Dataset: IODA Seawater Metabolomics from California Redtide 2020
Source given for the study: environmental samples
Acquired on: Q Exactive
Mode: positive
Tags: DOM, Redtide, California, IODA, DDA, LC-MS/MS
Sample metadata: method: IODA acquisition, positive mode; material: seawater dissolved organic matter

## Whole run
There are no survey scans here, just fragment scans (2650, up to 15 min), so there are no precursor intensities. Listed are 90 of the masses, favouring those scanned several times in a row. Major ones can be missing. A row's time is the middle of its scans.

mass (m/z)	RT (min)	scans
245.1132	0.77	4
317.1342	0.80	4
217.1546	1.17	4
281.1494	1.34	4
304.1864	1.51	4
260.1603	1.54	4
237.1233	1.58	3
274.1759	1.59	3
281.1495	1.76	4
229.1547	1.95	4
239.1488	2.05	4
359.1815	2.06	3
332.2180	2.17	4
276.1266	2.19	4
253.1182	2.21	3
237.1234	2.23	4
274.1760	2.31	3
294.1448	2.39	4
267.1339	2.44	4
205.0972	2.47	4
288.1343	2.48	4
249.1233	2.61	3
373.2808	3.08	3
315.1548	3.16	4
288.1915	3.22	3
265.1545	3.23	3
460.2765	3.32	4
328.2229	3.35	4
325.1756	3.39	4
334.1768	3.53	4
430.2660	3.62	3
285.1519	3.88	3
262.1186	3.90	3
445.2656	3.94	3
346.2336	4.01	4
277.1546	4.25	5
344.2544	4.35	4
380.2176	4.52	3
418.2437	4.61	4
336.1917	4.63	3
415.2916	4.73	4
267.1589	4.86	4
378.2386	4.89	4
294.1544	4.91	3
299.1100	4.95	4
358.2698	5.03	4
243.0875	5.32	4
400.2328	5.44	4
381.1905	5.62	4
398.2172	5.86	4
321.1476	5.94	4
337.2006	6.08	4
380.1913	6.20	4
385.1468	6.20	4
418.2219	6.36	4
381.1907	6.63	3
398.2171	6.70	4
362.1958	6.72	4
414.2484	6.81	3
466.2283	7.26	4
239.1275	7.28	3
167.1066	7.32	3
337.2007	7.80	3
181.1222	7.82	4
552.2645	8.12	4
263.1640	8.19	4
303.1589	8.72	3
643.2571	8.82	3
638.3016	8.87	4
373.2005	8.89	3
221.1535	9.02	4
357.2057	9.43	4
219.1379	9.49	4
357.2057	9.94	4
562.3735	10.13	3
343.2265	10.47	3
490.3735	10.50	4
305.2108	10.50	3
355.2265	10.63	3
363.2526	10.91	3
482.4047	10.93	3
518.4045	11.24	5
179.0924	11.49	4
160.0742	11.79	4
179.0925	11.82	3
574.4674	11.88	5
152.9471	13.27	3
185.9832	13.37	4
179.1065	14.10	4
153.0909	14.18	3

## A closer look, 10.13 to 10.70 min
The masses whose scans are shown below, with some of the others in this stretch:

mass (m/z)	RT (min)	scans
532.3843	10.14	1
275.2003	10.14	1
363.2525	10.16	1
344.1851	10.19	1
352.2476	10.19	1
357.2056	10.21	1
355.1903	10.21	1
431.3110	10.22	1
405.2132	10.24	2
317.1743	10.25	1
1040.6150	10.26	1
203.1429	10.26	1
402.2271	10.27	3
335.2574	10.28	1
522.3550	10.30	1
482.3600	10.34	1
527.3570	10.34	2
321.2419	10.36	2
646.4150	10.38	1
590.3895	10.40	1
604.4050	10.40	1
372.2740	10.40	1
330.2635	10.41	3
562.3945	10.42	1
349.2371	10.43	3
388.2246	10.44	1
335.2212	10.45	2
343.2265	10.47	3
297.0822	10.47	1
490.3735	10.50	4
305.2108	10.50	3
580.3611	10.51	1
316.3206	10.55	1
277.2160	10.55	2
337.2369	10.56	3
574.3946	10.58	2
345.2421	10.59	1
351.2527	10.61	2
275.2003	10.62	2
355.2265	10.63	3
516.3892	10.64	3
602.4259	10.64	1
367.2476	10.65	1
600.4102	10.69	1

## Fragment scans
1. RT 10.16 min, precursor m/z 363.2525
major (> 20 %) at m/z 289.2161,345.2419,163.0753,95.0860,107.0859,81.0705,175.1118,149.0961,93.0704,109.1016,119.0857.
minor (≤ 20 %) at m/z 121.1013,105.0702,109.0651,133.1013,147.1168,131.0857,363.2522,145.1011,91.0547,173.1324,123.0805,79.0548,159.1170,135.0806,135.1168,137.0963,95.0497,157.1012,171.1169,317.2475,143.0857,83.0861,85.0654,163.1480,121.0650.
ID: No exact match. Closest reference: alprostadil, CCCCCC(O)C=CC1C(O)CC(=O)C1CCCCCCC(=O)O ([M+H-H2O]+ 337.2373), shifted by +26.0157 (+C2H2). That gives C22H35O4+. The scaffold is a hypothesis.
Peak formulas, by exact mass:
  79.0548: C6H7+
  81.0705: C6H9+
  83.0861: C6H11+
  91.0547: C7H7+
  93.0704: C7H9+
  95.0497: C6H7O+
  95.0860: C7H11+
  105.0702: C8H9+
  107.0859: C8H11+
  109.0651: C7H9O+
  109.1016: C8H13+
  119.0857: C9H11+
  121.0650: C8H9O+
  135.1168: C10H15+
  137.0963: C9H13O+
  143.0857: C11H11+
  147.1168: C11H15+
  157.1012: C12H13+
  159.1170: C12H15+
  171.1169: C13H15+
  173.1324: C13H17+
  289.2161: C19H29O2+ loss of C3H6O2
  317.2475: C21H33O2+ loss of CH2O2
  345.2419: C22H33O3+ loss of H2O
  363.2522: C22H35O4+ precursor

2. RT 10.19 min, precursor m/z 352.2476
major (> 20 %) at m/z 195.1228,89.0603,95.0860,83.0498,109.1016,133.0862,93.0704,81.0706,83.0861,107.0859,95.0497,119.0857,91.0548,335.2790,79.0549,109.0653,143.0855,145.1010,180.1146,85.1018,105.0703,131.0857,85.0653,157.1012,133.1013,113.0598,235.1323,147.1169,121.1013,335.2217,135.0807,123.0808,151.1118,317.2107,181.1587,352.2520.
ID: C20H34NO4+; most likely C20H30O4 as [M+NH4]+. No structure assigned.
Peak formulas, by exact mass:
  79.0549: C6H7+
  81.0706: C6H9+
  83.0498: C5H7O+
  83.0861: C6H11+
  85.0653: C5H9O+
  85.1018: C6H13+
  91.0548: C7H7+
  93.0704: C7H9+
  95.0497: C6H7O+
  95.0860: C7H11+
  105.0703: C8H9+
  107.0859: C8H11+
  109.0653: C7H9O+
  109.1016: C8H13+
  113.0598: C6H9O2+
  119.0857: C9H11+
  143.0855: C11H11+
  147.1169: C11H15+
  151.1118: C10H15O+
  157.1012: C12H13+
  180.1146: C11H16O2+•
  181.1587: C12H21O+
  235.1323: C14H19O3+
  317.2107: C20H29O3+ loss of H2O + NH3
  335.2217: C20H31O4+ loss of NH3
  352.2520: C20H34NO4+ precursor

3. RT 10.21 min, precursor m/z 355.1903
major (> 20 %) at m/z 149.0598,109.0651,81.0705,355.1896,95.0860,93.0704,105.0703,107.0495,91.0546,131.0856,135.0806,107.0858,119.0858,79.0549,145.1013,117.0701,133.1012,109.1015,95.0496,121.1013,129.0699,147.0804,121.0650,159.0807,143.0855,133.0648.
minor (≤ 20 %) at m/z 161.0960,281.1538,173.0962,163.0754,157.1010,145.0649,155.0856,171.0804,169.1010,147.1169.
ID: Ion formula C22H27O4+; adduct and structure open.
Peak formulas, by exact mass:
  79.0549: C6H7+
  81.0705: C6H9+
  91.0546: C7H7+
  93.0704: C7H9+
  95.0496: C6H7O+
  95.0860: C7H11+
  105.0703: C8H9+
  107.0495: C7H7O+
  107.0858: C8H11+
  109.0651: C7H9O+
  109.1015: C8H13+
  117.0701: C9H9+
  119.0858: C9H11+
  121.0650: C8H9O+
  129.0699: C10H9+
  133.0648: C9H9O+
  143.0855: C11H11+
  145.0649: C10H9O+
  147.0804: C10H11O+
  147.1169: C11H15+
  149.0598: C9H9O2+
  155.0856: C12H11+
  157.1010: C12H13+
  159.0807: C11H11O+
  161.0960: C11H13O+
  163.0754: C10H11O2+
  169.1010: C13H13+
  171.0804: C12H11O+
  173.0962: C12H13O+
  281.1538: C19H21O2+ loss of C3H6O2
  355.1896: C22H27O4+ precursor

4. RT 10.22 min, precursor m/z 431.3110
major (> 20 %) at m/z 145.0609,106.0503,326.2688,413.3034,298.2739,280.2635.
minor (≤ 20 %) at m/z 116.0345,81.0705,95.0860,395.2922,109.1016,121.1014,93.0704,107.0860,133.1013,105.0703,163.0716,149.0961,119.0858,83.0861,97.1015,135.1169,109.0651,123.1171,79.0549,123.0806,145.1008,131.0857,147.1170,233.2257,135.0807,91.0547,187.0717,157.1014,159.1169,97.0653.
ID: C22H43N2O6+; most likely C22H42N2O6 as [M+H]+. No structure assigned. Likely class: Carboxylic acids and derivatives.
Peak formulas, by exact mass:
  79.0549: C6H7+
  81.0705: C6H9+
  83.0861: C6H11+
  91.0547: C7H7+
  93.0704: C7H9+
  95.0860: C7H11+
  97.0653: C6H9O+
  97.1015: C7H13+
  105.0703: C8H9+
  106.0503: C3H8NO3+
  107.0860: C8H11+
  109.0651: C7H9O+
  109.1016: C8H13+
  116.0345: C4H6NO3+
  119.0858: C9H11+
  123.1171: C9H15+
  135.1169: C10H15+
  145.0609: C5H9N2O3+
  147.1170: C11H15+
  149.0961: C10H13O+
  157.1014: C12H13+
  159.1169: C12H15+
  163.0716: C5H11N2O4+
  187.0717: C7H11N2O4+
  233.2257: C17H29+
  280.2635: C18H34NO+
  298.2739: C18H36NO2+
  326.2688: C19H36NO3+

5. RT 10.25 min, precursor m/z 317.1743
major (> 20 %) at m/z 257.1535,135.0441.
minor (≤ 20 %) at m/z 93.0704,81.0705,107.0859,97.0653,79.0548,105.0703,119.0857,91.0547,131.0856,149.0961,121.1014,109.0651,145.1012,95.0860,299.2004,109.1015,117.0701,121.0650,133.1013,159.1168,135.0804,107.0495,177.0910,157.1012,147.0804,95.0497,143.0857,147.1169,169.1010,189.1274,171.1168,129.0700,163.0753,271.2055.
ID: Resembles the [M+H]+ spectrum of 4-Androsten-11beta-ol-3,17-dione (CC12CC(O)C3C(CCC4=CC(=O)CCC43C)C1CCC2=O, m/z 303.1955); the precursor differs by +O -H2. Ion C19H25O4+, neutral C19H24O4. The link is tentative.
Peak formulas, by exact mass:
  79.0548: C6H7+
  81.0705: C6H9+
  91.0547: C7H7+
  93.0704: C7H9+
  95.0497: C6H7O+
  95.0860: C7H11+
  97.0653: C6H9O+
  105.0703: C8H9+
  107.0495: C7H7O+
  107.0859: C8H11+
  109.0651: C7H9O+
  109.1015: C8H13+
  117.0701: C9H9+
  119.0857: C9H11+
  121.0650: C8H9O+
  129.0700: C10H9+
  135.0441: C8H7O2+
  143.0857: C11H11+
  147.0804: C10H11O+
  147.1169: C11H15+
  149.0961: C10H13O+
  157.1012: C12H13+
  159.1168: C12H15+
  163.0753: C10H11O2+
  169.1010: C13H13+
  171.1168: C13H15+
  177.0910: C11H13O2+
  189.1274: C13H17O+

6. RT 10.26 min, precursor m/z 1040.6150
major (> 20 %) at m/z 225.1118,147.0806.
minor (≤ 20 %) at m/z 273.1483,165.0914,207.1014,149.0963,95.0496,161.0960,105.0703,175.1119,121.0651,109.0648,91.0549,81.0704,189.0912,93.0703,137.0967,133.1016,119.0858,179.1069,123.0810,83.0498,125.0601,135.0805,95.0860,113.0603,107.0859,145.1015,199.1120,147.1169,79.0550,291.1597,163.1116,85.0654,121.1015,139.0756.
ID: C54H90NO18+; most likely C54H86O18 as [M+NH4]+. No structure assigned.
Peak formulas, by exact mass:
  79.0550: C6H7+
  81.0704: C6H9+
  83.0498: C5H7O+
  85.0654: C5H9O+
  91.0549: C7H7+
  93.0703: C7H9+
  95.0496: C6H7O+
  95.0860: C7H11+
  105.0703: C8H9+
  107.0859: C8H11+
  109.0648: C7H9O+
  113.0603: C6H9O2+
  119.0858: C9H11+
  121.0651: C8H9O+
  125.0601: C7H9O2+
  137.0967: C9H13O+
  139.0756: C8H11O2+
  147.0806: C10H11O+
  147.1169: C11H15+
  149.0963: C10H13O+
  161.0960: C11H13O+
  163.1116: C11H15O+
  165.0914: C10H13O2+
  175.1119: C12H15O+
  179.1069: C11H15O2+
  189.0912: C12H13O2+
  199.1120: C14H15O+
  207.1014: C12H15O3+
  225.1118: C12H17O4+
  273.1483: C17H21O3+
  291.1597: C17H23O4+

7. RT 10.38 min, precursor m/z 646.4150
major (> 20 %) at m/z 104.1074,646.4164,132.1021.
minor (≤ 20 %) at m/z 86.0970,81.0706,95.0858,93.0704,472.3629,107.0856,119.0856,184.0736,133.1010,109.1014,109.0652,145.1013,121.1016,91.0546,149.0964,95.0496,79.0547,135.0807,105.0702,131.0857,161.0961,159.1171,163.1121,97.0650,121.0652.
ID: Formula candidates: C33H60NO11+ 0.82. The first would be C33H59NO11 as [M+H]+. If C33H60NO11+: assigned product ions: 132.1021 C6H14NO2+, 104.1074 C5H14NO+, 86.0970 C5H12N+, 81.0706 C6H9+. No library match.

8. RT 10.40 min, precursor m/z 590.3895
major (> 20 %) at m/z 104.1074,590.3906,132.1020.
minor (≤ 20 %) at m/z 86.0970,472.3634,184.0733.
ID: Formula candidates: C30H56NO10+ 0.78. If C30H56NO10+: assigned ions: 472.3634 C26H50NO6+, 132.1020 C6H14NO2+, 104.1074 C5H14NO+, 86.0970 C5H12N+. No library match.

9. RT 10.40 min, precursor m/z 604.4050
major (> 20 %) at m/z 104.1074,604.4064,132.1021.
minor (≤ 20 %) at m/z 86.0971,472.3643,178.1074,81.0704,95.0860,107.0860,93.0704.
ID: Fragments with one fitting formula: 132.1021 C6H14NO2+, 104.1074 C5H14NO+. Often a marker: 104.1074 (choline); isomers are possible. Formula candidates: C31H58NO10+ 0.73. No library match.

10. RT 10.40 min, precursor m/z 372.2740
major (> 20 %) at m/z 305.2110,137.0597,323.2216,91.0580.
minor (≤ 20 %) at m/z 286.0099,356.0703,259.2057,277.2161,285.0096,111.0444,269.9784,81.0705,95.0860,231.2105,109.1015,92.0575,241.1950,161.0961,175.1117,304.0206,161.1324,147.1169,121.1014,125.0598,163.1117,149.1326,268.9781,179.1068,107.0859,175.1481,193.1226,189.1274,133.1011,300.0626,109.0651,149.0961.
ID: C20H38NO5+; most likely C20H34O5 as [M+NH4]+. No structure assigned.
Peak formulas, by exact mass:
  81.0705: C6H9+
  95.0860: C7H11+
  109.1015: C8H13+
  111.0444: C6H7O2+
  137.0597: C8H9O2+
  147.1169: C11H15+
  161.0961: C11H13O+
  161.1324: C12H17+
  175.1117: C12H15O+
  231.2105: C17H27+
  241.1950: C18H25+
  259.2057: C18H27O+
  277.2161: C18H29O2+
  305.2110: C19H29O3+
  323.2216: C19H31O4+
Chance of each structure for C20H34O5 [M+NH4]+:
  COC(=O)CCCCCCCCCCCCC1(O)OC(=O)C(C)=C1C (8%)
  COC1(CCCCCCCCCCCCC(=O)O)OC(=O)C(C)=C1C (in silico) (7%)
  something else (85%)

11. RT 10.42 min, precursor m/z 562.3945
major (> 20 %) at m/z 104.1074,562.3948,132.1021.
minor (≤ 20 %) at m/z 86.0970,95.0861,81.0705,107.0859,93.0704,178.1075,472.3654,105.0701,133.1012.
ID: Fragments with one fitting formula: 132.1021 C6H14NO2+, 104.1074 C5H14NO+, 86.0970 C5H12N+. Often a marker: 104.1074 (choline); isomers are possible. Formula candidates: C29H56NO9+ 0.80. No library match.

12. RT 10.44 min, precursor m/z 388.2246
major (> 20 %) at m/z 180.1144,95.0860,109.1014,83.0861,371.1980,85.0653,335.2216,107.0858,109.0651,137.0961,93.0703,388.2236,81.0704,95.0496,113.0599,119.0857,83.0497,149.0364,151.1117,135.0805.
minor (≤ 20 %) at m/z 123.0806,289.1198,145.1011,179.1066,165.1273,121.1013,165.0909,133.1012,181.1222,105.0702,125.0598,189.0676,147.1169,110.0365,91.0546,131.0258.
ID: Precursor loses NH3 to 371.1980. Fragments with one fitting formula: 165.1273 C11H17O+, 151.1117 C10H15O+, 147.1169 C11H15+, 137.0961 C9H13O+, 125.0598 C7H9O2+, 119.0857 C9H11+, 113.0599 C6H9O2+, 109.1014 C8H13+, 109.0651 C7H9O+, 107.0858 C8H11+, 105.0702 C8H9+, 95.0860 C7H11+, 95.0496 C6H7O+, 93.0703 C7H9+, 91.0546 C7H7+, 85.0653 C5H9O+, 83.0861 C6H11+, 83.0497 C5H7O+, 81.0704 C6H9+. Formula candidates: C20H35ClNO4+ 0.11; C24H31NNaO2+ 0.10. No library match.

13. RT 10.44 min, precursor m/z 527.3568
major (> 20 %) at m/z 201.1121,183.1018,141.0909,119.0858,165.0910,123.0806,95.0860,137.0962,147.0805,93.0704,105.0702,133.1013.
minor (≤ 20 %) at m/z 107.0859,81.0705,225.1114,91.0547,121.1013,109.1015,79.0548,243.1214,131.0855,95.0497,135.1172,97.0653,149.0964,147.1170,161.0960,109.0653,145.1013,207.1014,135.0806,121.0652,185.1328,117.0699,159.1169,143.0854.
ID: Ion formula probably C29H51O8+.
Peak formulas, by exact mass:
  79.0548: C6H7+
  81.0705: C6H9+
  91.0547: C7H7+
  93.0704: C7H9+
  95.0497: C6H7O+
  95.0860: C7H11+
  97.0653: C6H9O+
  105.0702: C8H9+
  107.0859: C8H11+
  109.0653: C7H9O+
  109.1015: C8H13+
  117.0699: C9H9+
  119.0858: C9H11+
  121.0652: C8H9O+
  135.1172: C10H15+
  137.0962: C9H13O+
  141.0909: C8H13O2+
  143.0854: C11H11+
  147.0805: C10H11O+
  147.1170: C11H15+
  149.0964: C10H13O+
  159.1169: C12H15+
  161.0960: C11H13O+
  165.0910: C10H13O2+
  183.1018: C10H15O3+
  185.1328: C14H17+
  201.1121: C10H17O4+
  207.1014: C12H15O3+
  225.1114: C12H17O4+

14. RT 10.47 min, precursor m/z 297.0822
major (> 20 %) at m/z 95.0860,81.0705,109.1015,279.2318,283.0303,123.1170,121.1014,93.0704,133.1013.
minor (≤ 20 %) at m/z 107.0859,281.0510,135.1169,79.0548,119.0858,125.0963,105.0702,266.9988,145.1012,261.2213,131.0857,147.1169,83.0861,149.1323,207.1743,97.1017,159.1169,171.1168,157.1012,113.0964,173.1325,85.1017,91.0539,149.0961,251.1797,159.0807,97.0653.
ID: Fragments with one fitting formula: 97.0653 C6H9O+, 95.0860 C7H11+, 93.0704 C7H9+, 91.0539 C7H7+, 85.1017 C6H13+, 83.0861 C6H11+, 81.0705 C6H9+, 79.0548 C6H7+. Formula: undetermined. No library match.

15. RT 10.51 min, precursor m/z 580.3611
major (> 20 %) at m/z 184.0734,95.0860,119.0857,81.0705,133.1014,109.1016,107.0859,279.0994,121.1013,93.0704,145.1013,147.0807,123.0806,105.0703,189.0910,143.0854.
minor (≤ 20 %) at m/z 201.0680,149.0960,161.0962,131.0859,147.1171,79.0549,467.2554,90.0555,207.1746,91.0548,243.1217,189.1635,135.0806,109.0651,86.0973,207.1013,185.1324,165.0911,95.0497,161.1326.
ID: Ion formula probably C28H55NO9P+. This spectrum alone may not be enough to confirm it.
Peak formulas, by exact mass:
  79.0549: C6H7+
  81.0705: C6H9+
  86.0973: C5H12N+
  90.0555: C3H8NO2+
  91.0548: C7H7+
  93.0704: C7H9+
  95.0497: C6H7O+
  95.0860: C7H11+
  105.0703: C8H9+
  107.0859: C8H11+
  109.0651: C7H9O+
  109.1016: C8H13+
  119.0857: C9H11+
  143.0854: C11H11+
  147.0807: C10H11O+
  147.1171: C11H15+
  149.0960: C10H13O+
  161.0962: C11H13O+
  161.1326: C12H17+
  165.0911: C10H13O2+
  184.0734: C5H15NO4P+
  185.1324: C14H17+
  189.0910: C12H13O2+
  189.1635: C14H21+
  201.0680: C9H14O3P+
  207.1013: C12H15O3+
  207.1746: C14H23O+
  279.0994: C11H20O6P+
  467.2554: C25H40O6P+

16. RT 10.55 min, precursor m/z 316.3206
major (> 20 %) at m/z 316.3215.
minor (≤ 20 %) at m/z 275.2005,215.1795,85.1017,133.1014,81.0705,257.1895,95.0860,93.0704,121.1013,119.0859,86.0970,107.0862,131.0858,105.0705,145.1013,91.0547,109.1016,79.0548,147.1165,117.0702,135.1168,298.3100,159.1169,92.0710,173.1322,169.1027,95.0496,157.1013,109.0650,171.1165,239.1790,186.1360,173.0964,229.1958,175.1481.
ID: Ion formula probably C19H42NO2+. This spectrum alone may not be enough to confirm it.

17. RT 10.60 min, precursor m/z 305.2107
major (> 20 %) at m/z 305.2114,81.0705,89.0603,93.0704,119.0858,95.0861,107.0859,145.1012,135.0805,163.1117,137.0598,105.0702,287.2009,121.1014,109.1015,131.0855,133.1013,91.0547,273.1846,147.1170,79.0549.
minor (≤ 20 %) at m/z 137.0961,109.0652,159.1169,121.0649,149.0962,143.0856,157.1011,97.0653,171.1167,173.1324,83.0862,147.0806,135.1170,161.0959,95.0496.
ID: Ion formula C19H29O3+; adduct and structure open.
Peak formulas, by exact mass:
  79.0549: C6H7+
  81.0705: C6H9+
  83.0862: C6H11+
  91.0547: C7H7+
  93.0704: C7H9+
  95.0496: C6H7O+
  95.0861: C7H11+
  97.0653: C6H9O+
  105.0702: C8H9+
  107.0859: C8H11+
  109.0652: C7H9O+
  109.1015: C8H13+
  119.0858: C9H11+
  121.0649: C8H9O+
  135.1170: C10H15+
  137.0598: C8H9O2+
  137.0961: C9H13O+
  143.0856: C11H11+
  147.0806: C10H11O+
  147.1170: C11H15+
  149.0962: C10H13O+
  157.1011: C12H13+
  159.1169: C12H15+
  161.0959: C11H13O+
  163.1117: C11H15O+
  171.1167: C13H15+
  173.1324: C13H17+
  273.1846: C18H25O2+ loss of CH4O
  287.2009: C19H27O2+ loss of H2O
  305.2114: C19H29O3+ precursor

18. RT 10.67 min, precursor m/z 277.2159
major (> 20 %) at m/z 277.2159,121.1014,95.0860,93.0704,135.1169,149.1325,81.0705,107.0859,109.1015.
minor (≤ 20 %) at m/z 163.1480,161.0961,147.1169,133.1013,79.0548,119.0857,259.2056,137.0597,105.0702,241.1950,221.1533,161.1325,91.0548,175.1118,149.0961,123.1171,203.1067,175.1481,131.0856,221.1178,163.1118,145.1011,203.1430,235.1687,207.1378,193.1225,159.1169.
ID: Ion formula C18H29O2+; adduct and structure open.
Peak formulas, by exact mass:
  79.0548: C6H7+
  81.0705: C6H9+
  91.0548: C7H7+
  93.0704: C7H9+
  95.0860: C7H11+
  105.0702: C8H9+
  107.0859: C8H11+
  109.1015: C8H13+
  119.0857: C9H11+
  123.1171: C9H15+
  135.1169: C10H15+
  137.0597: C8H9O2+
  147.1169: C11H15+
  149.0961: C10H13O+
  149.1325: C11H17+
  159.1169: C12H15+
  161.0961: C11H13O+
  161.1325: C12H17+
  163.1118: C11H15O+
  163.1480: C12H19+
  175.1118: C12H15O+
  175.1481: C13H19+
  193.1225: C12H17O2+ loss of C6H12
  203.1430: C14H19O+ loss of C4H10O
  207.1378: C13H19O2+ loss of C5H10
  221.1533: C14H21O2+ loss of C4H8
  235.1687: C15H23O2+ loss of C3H6
  241.1950: C18H25+ loss of 2 H2O
  259.2056: C18H27O+ loss of H2O
  277.2159: C18H29O2+ precursor

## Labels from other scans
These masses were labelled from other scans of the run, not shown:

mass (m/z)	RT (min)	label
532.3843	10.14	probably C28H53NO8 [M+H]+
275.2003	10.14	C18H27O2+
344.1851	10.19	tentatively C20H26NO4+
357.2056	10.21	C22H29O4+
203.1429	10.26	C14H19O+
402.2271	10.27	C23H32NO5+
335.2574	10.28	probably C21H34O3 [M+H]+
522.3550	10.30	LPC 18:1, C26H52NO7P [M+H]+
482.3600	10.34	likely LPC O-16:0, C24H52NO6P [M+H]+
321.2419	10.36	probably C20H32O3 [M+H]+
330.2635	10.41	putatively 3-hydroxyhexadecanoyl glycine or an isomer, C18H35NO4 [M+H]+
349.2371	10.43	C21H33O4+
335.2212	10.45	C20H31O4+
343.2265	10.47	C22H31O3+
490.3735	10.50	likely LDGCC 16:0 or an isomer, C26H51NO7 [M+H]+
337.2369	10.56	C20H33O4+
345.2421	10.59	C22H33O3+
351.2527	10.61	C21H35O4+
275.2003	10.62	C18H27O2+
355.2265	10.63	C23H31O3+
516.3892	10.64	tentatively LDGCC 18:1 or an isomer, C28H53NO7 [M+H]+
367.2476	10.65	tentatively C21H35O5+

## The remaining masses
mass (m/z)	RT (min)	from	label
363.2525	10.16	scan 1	C22H35O4+
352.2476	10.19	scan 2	probably C20H30O4 [M+NH4]+
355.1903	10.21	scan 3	C22H27O4+
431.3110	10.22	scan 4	probably C22H42N2O6 [M+H]+
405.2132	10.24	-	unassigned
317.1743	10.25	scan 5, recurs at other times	probably C19H24O4 [M+H]+ (perhaps background, or a peak's tail)
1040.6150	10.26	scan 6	probably C54H86O18 [M+NH4]+
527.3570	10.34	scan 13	tentatively C29H51O8+
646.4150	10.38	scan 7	unassigned
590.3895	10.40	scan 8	unassigned
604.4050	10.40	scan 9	unassigned
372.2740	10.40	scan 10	probably C20H34O5 [M+NH4]+
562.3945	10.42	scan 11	unassigned
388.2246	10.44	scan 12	unassigned
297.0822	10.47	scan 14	unassigned
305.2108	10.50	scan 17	C19H29O3+
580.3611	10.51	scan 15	tentatively C28H55NO9P+
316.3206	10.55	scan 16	tentatively C19H42NO2+
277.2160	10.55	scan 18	C18H29O2+
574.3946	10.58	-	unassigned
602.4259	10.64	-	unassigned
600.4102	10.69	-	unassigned